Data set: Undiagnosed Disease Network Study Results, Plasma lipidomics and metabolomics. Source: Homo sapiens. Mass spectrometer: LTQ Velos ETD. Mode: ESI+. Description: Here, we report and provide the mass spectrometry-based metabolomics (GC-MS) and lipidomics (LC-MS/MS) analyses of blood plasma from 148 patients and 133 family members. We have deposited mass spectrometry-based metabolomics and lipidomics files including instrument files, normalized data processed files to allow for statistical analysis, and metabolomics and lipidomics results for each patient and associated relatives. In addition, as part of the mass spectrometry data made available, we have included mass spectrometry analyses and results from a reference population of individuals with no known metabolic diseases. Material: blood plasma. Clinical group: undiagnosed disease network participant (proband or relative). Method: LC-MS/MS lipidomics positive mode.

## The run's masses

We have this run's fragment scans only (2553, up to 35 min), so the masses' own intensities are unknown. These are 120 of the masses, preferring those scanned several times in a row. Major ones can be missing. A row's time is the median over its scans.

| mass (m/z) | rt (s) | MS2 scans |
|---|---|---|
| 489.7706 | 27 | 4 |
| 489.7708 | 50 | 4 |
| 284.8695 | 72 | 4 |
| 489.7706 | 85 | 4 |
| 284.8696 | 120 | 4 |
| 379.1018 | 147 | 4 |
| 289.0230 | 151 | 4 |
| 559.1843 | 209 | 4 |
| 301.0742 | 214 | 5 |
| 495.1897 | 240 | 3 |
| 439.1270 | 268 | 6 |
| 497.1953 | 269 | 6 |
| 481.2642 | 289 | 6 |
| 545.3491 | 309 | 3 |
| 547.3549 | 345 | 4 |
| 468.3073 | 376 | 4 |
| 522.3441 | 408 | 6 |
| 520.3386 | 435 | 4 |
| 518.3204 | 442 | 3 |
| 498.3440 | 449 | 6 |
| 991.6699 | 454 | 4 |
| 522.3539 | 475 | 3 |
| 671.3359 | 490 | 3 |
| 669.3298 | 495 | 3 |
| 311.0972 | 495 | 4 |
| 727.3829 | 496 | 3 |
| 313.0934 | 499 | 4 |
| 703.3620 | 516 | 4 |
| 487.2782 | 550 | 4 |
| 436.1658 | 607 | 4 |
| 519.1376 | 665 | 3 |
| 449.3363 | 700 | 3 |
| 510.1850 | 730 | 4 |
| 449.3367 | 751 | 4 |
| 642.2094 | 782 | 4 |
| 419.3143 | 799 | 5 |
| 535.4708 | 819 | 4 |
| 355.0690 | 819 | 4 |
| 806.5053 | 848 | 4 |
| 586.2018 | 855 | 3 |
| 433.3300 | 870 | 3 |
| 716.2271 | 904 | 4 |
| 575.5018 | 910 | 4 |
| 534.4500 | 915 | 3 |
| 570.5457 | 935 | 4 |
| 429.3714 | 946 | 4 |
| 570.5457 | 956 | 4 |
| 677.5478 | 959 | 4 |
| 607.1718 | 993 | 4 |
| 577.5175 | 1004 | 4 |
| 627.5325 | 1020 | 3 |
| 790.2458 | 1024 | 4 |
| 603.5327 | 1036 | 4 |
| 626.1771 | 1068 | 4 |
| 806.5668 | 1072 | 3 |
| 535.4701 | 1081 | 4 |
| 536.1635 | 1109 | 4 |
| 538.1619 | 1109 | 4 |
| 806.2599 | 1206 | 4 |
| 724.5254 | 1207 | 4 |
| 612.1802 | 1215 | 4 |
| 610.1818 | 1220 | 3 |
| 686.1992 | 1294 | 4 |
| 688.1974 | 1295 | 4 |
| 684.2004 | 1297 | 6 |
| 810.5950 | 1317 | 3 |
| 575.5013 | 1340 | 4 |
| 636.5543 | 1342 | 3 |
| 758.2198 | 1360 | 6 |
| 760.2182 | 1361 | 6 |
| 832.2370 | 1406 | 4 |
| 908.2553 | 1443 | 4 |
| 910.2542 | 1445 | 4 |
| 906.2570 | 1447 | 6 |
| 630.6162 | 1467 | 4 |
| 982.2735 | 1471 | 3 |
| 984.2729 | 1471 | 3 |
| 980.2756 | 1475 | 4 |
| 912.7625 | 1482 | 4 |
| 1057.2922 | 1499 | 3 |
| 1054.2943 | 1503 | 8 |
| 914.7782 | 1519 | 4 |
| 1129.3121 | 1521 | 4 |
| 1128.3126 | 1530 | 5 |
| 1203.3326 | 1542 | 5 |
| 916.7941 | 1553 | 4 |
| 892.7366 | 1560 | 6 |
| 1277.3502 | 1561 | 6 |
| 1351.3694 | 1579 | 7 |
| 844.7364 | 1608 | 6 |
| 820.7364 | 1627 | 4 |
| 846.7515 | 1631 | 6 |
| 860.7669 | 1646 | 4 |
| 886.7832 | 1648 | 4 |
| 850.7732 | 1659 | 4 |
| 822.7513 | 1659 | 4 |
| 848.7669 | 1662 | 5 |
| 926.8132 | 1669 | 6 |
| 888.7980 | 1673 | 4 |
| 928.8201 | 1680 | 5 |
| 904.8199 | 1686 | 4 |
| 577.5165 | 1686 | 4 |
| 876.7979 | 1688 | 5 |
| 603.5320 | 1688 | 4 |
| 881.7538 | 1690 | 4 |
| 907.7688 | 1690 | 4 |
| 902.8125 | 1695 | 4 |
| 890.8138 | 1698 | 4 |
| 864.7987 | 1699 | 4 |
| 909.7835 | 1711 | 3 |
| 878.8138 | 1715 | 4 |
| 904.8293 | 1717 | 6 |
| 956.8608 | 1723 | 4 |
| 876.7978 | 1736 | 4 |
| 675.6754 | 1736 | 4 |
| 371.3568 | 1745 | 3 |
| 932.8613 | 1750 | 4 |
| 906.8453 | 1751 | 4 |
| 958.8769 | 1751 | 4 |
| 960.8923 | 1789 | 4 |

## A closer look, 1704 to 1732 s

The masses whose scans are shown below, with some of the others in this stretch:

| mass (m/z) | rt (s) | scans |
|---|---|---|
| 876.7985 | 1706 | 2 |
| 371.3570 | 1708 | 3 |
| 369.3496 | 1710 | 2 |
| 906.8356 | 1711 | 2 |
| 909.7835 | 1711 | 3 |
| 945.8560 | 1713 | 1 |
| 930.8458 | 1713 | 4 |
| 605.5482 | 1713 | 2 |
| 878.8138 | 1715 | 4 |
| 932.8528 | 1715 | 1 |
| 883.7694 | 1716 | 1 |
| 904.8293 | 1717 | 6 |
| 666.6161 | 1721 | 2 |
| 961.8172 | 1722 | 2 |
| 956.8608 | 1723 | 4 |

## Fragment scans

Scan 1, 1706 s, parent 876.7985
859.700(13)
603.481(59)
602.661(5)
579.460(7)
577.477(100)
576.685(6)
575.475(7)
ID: The ion is C55H106NO6+. This scan alone may not settle the call. Much of the strong signal is not assigned to this ion.

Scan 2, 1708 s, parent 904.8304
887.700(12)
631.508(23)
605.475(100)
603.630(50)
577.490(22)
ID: Best ion formula, uncertain: C57H110NO6+. Much of the strong signal is not assigned to this ion.

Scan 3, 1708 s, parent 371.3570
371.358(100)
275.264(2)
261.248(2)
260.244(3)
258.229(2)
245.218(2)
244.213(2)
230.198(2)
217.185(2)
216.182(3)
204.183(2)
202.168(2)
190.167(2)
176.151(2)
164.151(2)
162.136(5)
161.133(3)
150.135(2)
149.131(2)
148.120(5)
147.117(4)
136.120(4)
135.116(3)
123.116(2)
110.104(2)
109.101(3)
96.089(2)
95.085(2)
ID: Low-mass fragments fit 161.133 C12H17+, 147.117 C11H15+, 135.116 C10H15+, 123.116 C9H15+, 109.101 C8H13+, 95.085 C7H11+. No confident formula. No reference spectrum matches.

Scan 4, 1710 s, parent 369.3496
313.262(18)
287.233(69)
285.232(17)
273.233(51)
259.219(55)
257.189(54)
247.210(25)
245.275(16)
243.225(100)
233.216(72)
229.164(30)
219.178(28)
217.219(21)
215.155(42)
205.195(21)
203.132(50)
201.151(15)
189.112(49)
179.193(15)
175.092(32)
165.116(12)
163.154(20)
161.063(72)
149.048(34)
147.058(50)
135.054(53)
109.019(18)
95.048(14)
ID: Best ion formula, uncertain: C27H45+. This scan alone may not settle the call. Much of the strong signal is not assigned to this ion.

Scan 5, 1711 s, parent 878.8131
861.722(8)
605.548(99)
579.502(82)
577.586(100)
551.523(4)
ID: The ion is C55H108NO6+.

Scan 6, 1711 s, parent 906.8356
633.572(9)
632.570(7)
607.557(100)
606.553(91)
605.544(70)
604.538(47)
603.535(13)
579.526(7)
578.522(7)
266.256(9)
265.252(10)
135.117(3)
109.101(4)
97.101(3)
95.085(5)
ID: Best ion formula, uncertain: C57H110NO6+. What was isolated is the M+2 isotope of that ion.

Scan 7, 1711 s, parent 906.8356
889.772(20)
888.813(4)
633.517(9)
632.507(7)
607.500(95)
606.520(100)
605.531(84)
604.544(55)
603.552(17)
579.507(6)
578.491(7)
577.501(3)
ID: Best ion formula, uncertain: C57H110NO6+. What was isolated is the M+2 isotope of that ion.

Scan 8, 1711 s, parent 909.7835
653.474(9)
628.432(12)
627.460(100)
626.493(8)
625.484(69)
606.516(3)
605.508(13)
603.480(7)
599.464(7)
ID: Ion C57H106NaO6+, likely [M+Na]+ of C57H106O6; structure open. Likely class: Glycerolipids. This scan alone may not settle the call.
Assigned peaks: 599.464 C36H64NaO5+; 627.460 C37H64NaO6+

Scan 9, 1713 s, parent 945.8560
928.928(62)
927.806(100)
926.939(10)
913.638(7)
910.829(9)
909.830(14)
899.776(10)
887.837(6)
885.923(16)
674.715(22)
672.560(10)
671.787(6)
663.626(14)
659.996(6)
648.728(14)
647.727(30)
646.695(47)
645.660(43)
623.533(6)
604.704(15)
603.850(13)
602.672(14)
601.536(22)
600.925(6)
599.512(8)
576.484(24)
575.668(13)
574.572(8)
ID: The ion is C59H113N2O6+. This ion alone may not settle the call.

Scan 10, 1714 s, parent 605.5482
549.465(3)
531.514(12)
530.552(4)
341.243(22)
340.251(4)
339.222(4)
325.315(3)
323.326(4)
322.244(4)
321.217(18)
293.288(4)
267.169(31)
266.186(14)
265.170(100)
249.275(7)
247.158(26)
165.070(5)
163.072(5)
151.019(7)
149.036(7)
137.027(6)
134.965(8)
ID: The ion is C39H73O4+. This scan alone may not settle the call. Much of the strong signal is not assigned to this ion.

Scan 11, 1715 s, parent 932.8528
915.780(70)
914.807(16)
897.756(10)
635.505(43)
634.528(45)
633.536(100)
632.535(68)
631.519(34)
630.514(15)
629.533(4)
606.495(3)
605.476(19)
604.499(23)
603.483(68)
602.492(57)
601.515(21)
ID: The ion is C59H112NO6+. What was isolated is the M+2 isotope of that ion.

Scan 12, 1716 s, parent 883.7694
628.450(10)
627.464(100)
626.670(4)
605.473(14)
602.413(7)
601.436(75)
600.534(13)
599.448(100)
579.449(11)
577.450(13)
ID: The ion is C55H104NaO6+. This scan alone may not settle the call. Much of the strong signal is not assigned to this ion.

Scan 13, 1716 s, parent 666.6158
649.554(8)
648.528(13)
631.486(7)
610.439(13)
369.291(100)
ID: The ion is C45H80NO2+. This scan alone may not settle the call. Much of the strong signal is not assigned to this ion.

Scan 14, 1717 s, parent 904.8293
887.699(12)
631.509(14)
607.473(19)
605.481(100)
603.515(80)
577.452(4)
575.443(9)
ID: Best ion formula, uncertain: C57H110NO6+. This scan alone may not settle the call. Much of the strong signal is not assigned to this ion.

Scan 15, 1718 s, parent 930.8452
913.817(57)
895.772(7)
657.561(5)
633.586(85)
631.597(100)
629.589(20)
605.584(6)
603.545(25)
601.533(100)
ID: The ion is C59H112NO6+.

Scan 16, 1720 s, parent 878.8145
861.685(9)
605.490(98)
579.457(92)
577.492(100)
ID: Best ion formula, uncertain: C55H108NO6+. Much of the strong signal is not assigned to this ion.

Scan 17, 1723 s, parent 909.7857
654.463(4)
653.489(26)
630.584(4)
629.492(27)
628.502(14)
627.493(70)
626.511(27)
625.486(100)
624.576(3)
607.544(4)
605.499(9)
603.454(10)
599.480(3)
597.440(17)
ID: The ion is C57H106NaO6+. This scan alone may not settle the call.

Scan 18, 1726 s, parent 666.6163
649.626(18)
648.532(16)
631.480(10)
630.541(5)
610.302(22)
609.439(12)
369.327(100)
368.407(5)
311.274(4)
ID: Best ion formula, uncertain: C45H80NO2+. This scan alone may not settle the call. Much of the strong signal is not assigned to this ion.

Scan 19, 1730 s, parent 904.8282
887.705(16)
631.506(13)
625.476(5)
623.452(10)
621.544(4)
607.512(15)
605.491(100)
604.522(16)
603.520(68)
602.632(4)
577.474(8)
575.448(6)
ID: Best ion formula, uncertain: C57H110NO6+. Much of the strong signal is not assigned to this ion.

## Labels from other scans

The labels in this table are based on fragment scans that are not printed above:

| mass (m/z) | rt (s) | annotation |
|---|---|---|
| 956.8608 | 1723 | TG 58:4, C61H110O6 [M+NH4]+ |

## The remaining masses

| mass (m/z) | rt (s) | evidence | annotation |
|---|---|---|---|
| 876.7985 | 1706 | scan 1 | probably C55H106NO6+ (the spectrum may be mixed) |
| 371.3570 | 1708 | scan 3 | not assigned |
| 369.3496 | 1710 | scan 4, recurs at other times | tentatively C27H45+ (the spectrum may be mixed) (perhaps background, or a peak's tail) |
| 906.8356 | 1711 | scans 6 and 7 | perhaps an isotope peak of C57H110NO6+ |
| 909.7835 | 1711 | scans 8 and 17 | probably C57H106O6 [M+Na]+ |
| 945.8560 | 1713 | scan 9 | probably C59H113N2O6+ |
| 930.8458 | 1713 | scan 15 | probably C59H112NO6+ |
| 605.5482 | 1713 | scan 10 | probably C39H73O4+ (the spectrum may be mixed) |
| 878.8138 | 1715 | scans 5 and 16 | probably C55H108NO6+ |
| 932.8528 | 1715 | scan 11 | perhaps an isotope peak of C59H112NO6+ |
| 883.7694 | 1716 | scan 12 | probably C55H104NaO6+ (the spectrum may be mixed) |
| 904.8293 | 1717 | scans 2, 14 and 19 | tentatively C57H110NO6+ (the spectrum may be mixed) |
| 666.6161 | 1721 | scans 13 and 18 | probably C45H80NO2+ (the spectrum may be mixed) |
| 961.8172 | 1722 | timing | probably [M+Na]+ of the molecule that gives 956.8608 (TG 58:4) |

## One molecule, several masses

- At 1723 s, 2 masses probably come from one molecule, TG 58:4 (C61H110O6): 956.8608 [M+NH4]+ and 961.8172 [M+Na]+.